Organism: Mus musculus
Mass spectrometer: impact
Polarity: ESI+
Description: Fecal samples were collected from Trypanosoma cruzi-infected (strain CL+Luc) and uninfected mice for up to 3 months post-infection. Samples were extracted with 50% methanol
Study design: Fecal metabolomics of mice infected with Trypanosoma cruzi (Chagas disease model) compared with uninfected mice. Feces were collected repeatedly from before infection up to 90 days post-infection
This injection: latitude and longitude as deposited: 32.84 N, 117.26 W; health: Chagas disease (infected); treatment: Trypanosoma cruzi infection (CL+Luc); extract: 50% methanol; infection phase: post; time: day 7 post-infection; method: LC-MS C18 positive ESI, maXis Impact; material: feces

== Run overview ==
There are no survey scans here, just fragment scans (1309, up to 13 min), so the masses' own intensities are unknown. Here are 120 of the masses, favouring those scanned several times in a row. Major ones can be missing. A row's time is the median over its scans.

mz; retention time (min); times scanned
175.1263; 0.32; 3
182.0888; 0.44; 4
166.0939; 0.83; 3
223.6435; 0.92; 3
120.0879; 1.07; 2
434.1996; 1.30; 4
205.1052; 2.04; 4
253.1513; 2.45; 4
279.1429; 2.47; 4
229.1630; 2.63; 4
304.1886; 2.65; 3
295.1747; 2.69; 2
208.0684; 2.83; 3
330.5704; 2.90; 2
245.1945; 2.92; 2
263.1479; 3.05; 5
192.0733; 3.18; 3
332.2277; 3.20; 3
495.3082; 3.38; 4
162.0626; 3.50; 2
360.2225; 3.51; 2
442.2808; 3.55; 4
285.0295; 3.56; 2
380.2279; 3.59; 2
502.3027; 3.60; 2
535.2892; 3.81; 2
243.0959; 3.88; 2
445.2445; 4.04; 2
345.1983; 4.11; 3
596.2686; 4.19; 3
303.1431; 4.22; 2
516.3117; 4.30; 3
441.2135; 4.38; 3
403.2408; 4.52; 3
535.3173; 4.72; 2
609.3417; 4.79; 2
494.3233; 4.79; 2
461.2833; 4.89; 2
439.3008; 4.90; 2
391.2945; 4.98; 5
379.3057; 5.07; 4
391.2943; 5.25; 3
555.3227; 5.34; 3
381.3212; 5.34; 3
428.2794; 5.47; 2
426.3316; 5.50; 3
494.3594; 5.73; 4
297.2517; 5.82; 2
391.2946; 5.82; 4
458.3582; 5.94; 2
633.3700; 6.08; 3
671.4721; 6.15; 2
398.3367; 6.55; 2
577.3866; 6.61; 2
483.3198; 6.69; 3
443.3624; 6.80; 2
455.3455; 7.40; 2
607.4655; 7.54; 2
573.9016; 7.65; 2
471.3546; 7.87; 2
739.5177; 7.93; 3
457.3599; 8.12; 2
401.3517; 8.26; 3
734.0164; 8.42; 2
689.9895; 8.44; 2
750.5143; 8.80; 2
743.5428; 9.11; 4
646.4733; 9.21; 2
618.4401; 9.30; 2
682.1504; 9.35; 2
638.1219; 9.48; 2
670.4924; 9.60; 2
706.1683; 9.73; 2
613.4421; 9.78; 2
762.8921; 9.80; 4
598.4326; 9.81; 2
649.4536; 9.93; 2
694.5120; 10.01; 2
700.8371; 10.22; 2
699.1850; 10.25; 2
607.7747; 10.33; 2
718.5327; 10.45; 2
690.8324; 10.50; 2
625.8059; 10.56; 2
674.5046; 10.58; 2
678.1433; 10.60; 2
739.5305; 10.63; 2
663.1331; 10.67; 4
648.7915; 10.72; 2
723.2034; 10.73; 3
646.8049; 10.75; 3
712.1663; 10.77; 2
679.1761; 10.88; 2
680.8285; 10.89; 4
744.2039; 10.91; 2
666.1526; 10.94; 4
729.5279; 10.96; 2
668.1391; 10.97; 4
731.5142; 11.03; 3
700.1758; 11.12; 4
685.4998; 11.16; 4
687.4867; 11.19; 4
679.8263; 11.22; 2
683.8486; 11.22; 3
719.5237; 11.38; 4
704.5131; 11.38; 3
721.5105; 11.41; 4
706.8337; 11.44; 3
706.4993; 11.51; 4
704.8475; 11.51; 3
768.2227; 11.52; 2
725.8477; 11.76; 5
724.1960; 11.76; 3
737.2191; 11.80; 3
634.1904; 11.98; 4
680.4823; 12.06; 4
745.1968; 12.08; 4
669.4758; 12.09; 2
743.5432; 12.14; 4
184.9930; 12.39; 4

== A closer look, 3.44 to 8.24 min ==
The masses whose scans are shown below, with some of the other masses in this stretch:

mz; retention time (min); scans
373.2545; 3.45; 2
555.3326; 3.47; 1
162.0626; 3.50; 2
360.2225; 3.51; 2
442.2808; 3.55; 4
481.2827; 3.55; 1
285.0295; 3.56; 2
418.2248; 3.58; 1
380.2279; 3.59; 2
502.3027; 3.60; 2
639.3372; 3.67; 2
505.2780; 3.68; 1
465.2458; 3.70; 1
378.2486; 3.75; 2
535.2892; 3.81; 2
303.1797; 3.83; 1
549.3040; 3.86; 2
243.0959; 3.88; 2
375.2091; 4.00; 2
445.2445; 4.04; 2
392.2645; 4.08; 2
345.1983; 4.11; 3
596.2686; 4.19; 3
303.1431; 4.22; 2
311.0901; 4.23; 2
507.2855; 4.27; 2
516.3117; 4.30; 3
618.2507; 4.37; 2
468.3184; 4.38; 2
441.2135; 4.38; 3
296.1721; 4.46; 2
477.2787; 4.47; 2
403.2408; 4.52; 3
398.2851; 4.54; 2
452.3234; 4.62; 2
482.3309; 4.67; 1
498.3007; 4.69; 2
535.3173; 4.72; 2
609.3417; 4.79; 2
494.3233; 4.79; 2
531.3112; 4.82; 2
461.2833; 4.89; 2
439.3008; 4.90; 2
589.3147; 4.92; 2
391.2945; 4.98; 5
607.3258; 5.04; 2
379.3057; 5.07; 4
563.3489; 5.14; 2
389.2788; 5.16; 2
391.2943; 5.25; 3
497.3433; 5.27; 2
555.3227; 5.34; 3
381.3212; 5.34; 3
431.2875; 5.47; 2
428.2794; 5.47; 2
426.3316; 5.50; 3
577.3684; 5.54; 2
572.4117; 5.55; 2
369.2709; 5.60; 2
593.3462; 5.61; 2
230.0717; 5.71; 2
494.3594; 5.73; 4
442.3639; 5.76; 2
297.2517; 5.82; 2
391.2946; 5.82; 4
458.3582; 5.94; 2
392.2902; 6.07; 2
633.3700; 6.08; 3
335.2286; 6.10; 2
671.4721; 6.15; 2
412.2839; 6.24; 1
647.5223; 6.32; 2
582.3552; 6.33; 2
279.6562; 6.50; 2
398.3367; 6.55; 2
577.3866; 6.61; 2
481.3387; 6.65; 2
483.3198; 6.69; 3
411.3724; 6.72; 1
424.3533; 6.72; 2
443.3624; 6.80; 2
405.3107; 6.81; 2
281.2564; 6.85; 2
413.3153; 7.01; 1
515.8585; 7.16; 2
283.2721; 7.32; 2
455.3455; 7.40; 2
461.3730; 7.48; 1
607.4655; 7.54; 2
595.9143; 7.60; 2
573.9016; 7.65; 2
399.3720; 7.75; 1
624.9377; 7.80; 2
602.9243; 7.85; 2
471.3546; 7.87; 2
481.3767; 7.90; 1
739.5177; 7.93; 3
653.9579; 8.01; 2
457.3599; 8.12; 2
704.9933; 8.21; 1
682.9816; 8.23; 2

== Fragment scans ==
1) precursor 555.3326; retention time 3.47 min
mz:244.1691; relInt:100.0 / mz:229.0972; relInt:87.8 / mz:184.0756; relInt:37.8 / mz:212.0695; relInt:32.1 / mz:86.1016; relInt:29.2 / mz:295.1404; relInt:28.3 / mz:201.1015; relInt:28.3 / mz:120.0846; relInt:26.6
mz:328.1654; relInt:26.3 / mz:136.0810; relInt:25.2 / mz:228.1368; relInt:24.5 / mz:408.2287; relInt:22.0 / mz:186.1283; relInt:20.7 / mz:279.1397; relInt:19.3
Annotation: Unknown.

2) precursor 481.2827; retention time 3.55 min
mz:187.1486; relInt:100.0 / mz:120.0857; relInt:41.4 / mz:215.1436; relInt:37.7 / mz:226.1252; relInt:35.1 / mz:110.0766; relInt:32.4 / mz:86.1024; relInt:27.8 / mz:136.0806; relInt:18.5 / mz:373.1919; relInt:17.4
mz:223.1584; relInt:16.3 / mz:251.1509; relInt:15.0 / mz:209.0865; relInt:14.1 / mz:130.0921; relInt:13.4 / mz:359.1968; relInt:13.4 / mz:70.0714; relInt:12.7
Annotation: Ion formula probably C27H37N4O4+. This ion alone may not settle the call.
Assigned peaks:
  359.1968 C20H27N2O4+
  251.1509 C12H19N4O2+
  226.1252 C15H16NO+
  215.1436 C15H19O+
  187.1486 C14H19+

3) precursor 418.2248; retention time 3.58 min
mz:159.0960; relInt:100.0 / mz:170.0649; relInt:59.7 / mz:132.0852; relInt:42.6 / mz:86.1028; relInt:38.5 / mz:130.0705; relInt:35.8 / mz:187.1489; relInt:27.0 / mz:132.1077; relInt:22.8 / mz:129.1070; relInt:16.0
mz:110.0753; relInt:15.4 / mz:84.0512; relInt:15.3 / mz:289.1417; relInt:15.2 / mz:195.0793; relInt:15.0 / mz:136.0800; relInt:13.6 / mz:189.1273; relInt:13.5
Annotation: Unknown.

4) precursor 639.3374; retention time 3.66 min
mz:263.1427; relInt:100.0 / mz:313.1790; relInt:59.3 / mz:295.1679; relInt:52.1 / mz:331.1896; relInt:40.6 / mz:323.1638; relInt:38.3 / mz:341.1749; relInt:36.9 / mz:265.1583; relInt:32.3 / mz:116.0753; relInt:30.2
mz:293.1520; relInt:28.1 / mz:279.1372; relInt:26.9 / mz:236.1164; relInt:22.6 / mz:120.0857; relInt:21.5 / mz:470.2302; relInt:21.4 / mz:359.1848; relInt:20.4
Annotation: Ranked ion formulas (unconfirmed): C36H46F3N4OS+ 0.09.

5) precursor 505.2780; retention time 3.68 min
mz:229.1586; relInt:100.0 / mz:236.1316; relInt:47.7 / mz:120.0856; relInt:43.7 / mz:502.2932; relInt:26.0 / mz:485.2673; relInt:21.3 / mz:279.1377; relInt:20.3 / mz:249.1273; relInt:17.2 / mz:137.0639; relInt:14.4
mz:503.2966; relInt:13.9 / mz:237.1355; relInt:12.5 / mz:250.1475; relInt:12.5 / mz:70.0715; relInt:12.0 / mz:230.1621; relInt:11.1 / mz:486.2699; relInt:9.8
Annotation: Ranked ion formulas (unconfirmed): C24H45N2O5S2+ 0.10.

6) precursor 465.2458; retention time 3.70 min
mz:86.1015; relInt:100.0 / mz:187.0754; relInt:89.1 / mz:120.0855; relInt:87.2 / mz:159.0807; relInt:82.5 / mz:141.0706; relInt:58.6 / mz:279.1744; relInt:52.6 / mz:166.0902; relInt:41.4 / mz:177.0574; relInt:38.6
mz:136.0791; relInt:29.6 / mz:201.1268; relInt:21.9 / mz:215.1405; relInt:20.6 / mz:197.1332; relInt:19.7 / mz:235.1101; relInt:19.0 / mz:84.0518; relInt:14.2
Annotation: Unknown.

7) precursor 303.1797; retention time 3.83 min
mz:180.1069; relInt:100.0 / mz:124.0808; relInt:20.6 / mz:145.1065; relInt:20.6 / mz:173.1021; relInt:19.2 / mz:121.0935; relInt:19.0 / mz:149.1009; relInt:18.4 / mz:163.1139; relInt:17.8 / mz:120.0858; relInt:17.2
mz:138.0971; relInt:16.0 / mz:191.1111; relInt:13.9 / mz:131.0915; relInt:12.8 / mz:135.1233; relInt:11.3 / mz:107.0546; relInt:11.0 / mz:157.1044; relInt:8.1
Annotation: Ion formula probably C11H23N6O4+. The call may need more than this one scan. Much of the strong signal is not assigned to this ion.

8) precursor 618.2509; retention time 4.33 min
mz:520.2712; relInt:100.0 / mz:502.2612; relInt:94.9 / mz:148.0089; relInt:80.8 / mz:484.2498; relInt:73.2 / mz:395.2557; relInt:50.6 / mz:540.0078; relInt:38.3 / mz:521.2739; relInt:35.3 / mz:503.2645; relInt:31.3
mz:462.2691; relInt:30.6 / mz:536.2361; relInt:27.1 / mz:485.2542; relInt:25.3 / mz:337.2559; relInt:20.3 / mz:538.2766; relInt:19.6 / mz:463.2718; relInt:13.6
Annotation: Ion formula probably C26H46NNaO10PS+.

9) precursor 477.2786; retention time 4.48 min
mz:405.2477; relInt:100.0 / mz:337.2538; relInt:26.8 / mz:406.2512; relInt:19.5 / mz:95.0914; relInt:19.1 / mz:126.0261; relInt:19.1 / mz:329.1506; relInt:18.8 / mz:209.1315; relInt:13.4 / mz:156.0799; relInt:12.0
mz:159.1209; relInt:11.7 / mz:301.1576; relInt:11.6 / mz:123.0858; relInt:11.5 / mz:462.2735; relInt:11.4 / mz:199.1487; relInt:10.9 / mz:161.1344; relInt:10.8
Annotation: Low-mass fragments fit 161.1344 C12H17+. Ranked ion formulas (unconfirmed): C26H41N2O4S+ 0.24.

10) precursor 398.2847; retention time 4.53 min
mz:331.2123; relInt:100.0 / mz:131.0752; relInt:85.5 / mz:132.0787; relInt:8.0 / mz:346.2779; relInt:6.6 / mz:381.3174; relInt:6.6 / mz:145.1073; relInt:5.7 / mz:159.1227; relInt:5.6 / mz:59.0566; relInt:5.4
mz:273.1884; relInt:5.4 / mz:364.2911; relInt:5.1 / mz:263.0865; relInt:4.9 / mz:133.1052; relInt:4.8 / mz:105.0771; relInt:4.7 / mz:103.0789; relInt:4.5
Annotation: Ranked ion formulas (unconfirmed): C21H40N3O2S+ 0.11.

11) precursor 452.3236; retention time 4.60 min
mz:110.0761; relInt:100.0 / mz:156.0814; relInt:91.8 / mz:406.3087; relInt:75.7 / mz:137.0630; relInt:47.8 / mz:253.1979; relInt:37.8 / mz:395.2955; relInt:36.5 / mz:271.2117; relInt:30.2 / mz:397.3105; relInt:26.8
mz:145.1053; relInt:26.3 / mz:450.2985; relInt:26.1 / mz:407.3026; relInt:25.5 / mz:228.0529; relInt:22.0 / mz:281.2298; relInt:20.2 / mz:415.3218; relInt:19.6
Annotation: Losses from the precursor: CH3NO to 407.3026.

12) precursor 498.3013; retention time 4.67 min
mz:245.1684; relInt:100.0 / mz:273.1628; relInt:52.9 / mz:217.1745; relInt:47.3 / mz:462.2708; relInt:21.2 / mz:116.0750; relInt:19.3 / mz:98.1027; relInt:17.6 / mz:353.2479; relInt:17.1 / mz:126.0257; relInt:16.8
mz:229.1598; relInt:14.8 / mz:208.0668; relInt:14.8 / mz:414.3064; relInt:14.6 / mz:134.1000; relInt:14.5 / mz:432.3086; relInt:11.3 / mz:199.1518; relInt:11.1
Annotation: Ranked ion formulas (unconfirmed): C25H44N3O5S+ 0.11.

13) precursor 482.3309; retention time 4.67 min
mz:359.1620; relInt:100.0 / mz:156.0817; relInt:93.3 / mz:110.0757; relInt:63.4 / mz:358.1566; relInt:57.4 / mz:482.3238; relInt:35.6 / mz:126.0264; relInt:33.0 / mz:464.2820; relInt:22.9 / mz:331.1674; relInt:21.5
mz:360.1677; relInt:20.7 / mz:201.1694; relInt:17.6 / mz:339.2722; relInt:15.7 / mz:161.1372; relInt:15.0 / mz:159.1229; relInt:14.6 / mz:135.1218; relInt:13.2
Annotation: Low-mass fragments fit 156.0817 C11H10N+.

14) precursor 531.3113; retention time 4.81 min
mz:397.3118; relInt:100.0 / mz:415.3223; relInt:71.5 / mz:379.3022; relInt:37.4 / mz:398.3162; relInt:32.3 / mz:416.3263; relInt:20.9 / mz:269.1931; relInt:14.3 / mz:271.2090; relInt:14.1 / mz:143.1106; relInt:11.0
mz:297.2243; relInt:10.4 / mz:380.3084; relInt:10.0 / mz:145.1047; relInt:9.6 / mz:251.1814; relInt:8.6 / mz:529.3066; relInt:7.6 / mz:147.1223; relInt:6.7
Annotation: Ion formula probably C27H48O8P+. This scan alone may not settle the call. Much of the strong signal is not assigned to this ion.

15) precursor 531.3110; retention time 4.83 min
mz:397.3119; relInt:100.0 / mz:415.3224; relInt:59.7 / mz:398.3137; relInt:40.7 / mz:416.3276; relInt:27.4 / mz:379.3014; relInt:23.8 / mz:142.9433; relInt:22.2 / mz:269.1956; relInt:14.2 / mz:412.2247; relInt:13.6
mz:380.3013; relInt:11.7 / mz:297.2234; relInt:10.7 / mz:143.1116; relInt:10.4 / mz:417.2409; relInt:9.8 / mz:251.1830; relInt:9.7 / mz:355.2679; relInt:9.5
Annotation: Ion formula probably C27H48O8P+. This scan alone may not settle the call. Much of the strong signal is not assigned to this ion.

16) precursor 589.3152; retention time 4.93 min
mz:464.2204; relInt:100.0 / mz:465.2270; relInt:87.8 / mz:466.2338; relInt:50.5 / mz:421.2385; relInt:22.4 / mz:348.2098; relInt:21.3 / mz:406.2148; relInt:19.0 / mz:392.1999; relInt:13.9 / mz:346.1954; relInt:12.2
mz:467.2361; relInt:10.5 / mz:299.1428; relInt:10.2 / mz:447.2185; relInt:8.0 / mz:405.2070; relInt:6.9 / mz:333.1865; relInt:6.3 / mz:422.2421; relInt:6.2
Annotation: Ranked ion formulas (unconfirmed): C31H45N2O9+ 0.18.

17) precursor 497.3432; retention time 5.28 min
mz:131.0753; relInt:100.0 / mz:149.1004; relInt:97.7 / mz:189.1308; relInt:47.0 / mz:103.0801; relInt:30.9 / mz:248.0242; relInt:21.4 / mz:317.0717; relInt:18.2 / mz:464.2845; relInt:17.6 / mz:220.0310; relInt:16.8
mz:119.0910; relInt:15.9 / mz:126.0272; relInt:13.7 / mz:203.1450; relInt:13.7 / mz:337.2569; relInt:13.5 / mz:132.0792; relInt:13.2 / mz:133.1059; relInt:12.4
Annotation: Ion formula probably C27H49N2O4S+. This ion alone may not settle the call.

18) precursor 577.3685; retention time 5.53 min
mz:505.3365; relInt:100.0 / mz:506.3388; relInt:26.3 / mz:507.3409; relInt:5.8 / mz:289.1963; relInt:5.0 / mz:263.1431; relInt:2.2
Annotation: Ranked ion formulas (unconfirmed): C33H54O6P+ 0.31.

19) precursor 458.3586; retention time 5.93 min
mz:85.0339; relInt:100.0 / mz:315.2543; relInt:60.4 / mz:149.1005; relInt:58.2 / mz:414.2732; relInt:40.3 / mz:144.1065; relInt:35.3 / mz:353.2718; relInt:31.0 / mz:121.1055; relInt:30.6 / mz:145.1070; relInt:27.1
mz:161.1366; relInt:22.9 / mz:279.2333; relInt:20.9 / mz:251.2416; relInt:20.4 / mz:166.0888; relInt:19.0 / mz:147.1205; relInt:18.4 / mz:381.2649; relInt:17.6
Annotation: Unassigned.

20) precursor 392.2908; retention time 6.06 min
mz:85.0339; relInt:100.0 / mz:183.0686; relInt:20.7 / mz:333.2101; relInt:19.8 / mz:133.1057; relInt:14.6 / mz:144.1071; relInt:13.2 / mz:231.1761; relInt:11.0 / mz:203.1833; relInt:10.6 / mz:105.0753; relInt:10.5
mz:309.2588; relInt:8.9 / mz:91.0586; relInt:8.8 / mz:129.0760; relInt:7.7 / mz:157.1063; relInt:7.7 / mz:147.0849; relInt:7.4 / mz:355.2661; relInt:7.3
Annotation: Ion formula probably C24H39O4+. The selected precursor is its M+1 isotope peak.

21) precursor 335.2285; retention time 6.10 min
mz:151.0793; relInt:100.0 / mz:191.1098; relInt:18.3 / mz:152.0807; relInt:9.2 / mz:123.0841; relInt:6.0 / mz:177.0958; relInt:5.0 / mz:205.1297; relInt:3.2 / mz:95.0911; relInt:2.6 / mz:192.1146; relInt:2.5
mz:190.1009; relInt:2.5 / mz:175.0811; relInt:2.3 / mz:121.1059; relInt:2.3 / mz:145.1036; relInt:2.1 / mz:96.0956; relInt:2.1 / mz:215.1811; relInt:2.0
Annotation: Ranked ion formulas (unconfirmed): C17H35O4S+ 0.09.

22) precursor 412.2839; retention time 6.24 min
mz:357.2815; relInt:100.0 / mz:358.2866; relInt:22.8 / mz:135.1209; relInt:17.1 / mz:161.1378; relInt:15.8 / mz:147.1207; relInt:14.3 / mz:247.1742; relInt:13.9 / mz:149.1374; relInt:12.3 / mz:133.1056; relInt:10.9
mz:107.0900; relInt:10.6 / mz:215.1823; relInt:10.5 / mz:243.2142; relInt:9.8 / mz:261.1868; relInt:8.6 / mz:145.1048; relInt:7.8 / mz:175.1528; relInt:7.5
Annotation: Ion formula probably C26H38NO3+. The call may need more than this one scan.

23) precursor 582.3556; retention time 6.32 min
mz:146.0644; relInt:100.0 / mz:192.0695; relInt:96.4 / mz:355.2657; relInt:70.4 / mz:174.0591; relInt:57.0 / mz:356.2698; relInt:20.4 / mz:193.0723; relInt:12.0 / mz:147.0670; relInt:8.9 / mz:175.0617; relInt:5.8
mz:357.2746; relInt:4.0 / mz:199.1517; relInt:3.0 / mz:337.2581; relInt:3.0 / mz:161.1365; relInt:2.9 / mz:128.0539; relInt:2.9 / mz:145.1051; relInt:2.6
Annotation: Ion formula probably C30H50N3O6S+. The selected precursor is its M+2 isotope peak.

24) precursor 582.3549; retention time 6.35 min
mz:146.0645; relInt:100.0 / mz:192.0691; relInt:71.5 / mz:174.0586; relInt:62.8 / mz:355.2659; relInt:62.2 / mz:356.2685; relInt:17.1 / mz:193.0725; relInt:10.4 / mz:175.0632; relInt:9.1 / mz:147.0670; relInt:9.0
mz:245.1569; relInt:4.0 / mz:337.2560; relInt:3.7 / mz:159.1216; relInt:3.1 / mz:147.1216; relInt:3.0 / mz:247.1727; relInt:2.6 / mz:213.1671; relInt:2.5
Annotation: Ion formula probably C30H50N3O6S+. The selected precursor is its M+2 isotope peak.

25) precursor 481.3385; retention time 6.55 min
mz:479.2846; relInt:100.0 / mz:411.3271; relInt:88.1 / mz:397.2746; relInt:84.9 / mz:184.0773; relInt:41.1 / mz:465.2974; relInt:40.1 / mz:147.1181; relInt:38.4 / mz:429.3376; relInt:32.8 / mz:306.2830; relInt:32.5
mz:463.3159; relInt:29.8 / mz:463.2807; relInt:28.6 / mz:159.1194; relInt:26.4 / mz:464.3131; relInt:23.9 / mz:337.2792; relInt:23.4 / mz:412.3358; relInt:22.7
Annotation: Losses from the precursor: NH3 to 464.3131. Low-mass fragments fit 147.1181 C11H15+.

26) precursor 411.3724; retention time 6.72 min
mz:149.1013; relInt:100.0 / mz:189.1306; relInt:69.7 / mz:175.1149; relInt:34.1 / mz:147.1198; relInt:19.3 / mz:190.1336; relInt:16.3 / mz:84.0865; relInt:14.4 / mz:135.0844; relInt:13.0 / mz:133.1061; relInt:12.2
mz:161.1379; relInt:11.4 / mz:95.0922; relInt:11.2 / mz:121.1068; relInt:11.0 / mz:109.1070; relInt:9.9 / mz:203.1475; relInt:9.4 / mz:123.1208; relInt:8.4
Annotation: No annotation.

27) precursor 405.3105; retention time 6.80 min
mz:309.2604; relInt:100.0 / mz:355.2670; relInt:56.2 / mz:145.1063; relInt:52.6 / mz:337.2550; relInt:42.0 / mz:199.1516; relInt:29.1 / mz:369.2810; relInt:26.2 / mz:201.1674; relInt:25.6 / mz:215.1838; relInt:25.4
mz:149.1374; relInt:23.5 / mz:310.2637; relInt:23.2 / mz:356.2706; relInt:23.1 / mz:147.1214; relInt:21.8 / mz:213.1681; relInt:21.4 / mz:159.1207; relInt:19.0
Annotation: Ion formula probably C27H42NaO+. This ion alone may not settle the call. Much of the strong signal is not assigned to this ion.

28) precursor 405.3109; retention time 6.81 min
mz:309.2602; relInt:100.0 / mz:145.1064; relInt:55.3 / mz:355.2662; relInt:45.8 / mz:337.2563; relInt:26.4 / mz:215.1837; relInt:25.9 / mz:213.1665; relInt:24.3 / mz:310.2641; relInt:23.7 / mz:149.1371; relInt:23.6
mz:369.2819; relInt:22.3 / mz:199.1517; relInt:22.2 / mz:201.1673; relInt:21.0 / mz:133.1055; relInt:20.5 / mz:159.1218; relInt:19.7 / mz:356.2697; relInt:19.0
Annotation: Ion formula probably C27H42NaO+. This ion alone may not settle the call. Much of the strong signal is not assigned to this ion.

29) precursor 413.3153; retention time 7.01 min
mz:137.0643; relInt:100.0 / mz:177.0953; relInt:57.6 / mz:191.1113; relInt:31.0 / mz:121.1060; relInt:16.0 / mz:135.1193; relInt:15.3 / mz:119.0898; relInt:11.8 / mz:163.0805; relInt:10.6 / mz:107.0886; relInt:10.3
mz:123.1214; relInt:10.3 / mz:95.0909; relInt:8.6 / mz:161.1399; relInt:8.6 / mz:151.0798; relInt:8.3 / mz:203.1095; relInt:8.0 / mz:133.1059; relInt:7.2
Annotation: Low-mass fragments fit 161.1399 C6H17N4O+.

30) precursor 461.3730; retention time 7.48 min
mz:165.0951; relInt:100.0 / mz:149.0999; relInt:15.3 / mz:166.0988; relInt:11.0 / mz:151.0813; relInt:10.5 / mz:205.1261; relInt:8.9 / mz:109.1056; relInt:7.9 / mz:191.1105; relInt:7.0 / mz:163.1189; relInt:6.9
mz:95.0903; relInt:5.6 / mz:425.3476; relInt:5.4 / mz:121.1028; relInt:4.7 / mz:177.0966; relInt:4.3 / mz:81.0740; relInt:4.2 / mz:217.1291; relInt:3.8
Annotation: Ion formula probably C28H49N2O3+. Much of the strong signal is not assigned to this ion.

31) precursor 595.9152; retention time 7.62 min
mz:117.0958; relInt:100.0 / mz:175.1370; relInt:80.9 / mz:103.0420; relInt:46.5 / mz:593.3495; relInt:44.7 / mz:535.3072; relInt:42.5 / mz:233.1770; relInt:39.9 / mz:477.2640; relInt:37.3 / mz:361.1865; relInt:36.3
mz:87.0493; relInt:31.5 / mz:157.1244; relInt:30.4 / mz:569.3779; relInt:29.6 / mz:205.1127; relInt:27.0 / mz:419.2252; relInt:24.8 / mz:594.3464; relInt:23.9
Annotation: Low-mass fragments fit 157.1244 C9H17O2+.

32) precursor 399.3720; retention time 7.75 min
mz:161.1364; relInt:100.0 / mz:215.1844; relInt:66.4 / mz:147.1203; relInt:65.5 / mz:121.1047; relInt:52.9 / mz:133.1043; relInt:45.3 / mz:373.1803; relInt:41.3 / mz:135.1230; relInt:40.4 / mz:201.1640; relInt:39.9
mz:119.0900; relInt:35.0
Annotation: Ion formula probably C27H47N2+. This scan alone may not settle the call.

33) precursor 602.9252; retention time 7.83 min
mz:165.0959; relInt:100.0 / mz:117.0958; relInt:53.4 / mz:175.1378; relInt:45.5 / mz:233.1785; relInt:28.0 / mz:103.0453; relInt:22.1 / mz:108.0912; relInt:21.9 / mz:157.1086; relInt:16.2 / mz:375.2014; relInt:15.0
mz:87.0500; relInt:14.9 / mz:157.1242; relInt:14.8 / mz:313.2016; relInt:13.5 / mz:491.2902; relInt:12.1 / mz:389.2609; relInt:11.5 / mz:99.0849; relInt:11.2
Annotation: Not annotated.

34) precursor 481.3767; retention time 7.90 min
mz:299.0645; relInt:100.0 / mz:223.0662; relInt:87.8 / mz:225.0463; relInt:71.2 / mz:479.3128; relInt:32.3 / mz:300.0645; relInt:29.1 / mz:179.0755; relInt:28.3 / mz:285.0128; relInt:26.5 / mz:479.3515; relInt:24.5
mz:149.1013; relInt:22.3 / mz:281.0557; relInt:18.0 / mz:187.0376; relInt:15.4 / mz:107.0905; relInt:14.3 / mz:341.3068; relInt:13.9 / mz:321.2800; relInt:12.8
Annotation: Reads as siloxane background ion.

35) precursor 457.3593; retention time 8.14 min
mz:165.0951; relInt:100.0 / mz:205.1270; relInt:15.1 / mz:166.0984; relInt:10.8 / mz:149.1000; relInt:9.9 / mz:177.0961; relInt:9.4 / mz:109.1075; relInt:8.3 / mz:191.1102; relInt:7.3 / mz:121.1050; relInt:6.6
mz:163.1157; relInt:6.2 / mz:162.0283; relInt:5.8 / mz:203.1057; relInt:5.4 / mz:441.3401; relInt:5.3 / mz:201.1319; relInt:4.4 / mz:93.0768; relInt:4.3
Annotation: Ion formula probably C26H49O6+. This scan alone may not settle the call. Much of the strong signal is not assigned to this ion.

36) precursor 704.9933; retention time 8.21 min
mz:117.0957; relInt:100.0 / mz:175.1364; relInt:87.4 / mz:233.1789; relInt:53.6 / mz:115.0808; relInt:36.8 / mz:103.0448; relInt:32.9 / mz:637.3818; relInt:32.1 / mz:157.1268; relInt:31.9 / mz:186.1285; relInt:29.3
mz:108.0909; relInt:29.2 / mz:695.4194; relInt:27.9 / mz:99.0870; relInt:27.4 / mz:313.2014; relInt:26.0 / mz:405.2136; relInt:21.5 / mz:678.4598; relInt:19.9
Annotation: Ranked ion formulas (unconfirmed): C19H22BrF3KN4O14+ 0.50.

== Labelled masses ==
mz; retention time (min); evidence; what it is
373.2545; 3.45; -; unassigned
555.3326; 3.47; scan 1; unassigned
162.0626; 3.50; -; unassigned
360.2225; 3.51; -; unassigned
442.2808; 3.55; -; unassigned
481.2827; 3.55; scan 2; tentatively C27H37N4O4+
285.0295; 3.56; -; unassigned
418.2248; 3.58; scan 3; unassigned
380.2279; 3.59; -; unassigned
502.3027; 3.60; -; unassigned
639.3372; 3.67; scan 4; unassigned
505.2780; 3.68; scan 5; unassigned
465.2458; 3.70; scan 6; unassigned
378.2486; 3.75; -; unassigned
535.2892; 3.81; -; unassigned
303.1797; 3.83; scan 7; tentatively C11H23N6O4+ (the spectrum may be mixed)
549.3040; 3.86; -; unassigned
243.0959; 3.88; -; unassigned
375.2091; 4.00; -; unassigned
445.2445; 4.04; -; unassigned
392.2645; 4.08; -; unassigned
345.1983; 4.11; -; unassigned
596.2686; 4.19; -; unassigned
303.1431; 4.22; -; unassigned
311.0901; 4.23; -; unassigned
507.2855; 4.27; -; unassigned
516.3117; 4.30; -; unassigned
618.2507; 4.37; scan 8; tentatively C26H46NNaO10PS+
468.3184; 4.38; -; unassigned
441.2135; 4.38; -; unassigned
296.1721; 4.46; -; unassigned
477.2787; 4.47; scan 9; unassigned
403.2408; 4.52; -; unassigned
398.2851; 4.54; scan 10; unassigned
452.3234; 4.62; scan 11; unassigned
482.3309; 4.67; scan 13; unassigned
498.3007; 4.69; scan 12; unassigned
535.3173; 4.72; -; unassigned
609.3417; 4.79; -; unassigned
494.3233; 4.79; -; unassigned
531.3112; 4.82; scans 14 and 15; tentatively C27H48O8P+ (the spectrum may be mixed)
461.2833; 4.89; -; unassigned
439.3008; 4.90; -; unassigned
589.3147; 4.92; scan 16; unassigned
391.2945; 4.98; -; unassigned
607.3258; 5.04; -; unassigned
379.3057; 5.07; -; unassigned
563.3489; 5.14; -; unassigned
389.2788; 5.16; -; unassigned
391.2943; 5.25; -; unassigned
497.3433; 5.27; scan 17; tentatively C27H49N2O4S+
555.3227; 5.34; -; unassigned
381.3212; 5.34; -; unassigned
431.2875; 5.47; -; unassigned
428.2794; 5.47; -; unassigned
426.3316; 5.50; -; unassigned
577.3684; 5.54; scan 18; unassigned
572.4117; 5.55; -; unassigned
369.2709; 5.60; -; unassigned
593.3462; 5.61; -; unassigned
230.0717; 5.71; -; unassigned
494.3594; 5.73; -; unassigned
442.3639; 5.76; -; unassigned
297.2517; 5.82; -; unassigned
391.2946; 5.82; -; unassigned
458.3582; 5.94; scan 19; unassigned
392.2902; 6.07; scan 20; perhaps an isotope peak of C24H39O4+
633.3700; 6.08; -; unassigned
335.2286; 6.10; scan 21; unassigned
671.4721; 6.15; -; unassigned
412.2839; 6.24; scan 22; tentatively C26H38NO3+
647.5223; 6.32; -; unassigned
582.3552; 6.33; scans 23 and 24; perhaps an isotope peak of C30H50N3O6S+
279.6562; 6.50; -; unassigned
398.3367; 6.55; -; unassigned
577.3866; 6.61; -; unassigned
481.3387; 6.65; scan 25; unassigned
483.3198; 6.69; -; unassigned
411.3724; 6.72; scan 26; unassigned
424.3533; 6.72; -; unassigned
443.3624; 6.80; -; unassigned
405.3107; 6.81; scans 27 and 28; tentatively C27H42NaO+ (the spectrum may be mixed)
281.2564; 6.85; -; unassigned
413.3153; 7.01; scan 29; unassigned
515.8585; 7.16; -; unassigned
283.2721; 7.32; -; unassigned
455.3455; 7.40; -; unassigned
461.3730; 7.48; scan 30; tentatively C28H49N2O3+ (the spectrum may be mixed)
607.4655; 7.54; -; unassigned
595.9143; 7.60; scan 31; unassigned
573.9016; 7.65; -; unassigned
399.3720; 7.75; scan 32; tentatively C27H47N2+
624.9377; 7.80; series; likely a PEG-type polymer or detergent, in a series 44.026 Da apart in neutral mass
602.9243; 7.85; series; likely a PEG-type polymer or detergent, in a series 44.026 Da apart in neutral mass
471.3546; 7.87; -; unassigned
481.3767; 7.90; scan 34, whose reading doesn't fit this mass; unassigned
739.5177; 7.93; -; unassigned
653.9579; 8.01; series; likely a PEG-type polymer or detergent, in a series 44.026 Da apart in neutral mass
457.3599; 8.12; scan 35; tentatively C26H49O6+ (the spectrum may be mixed)
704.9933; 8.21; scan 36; unassigned
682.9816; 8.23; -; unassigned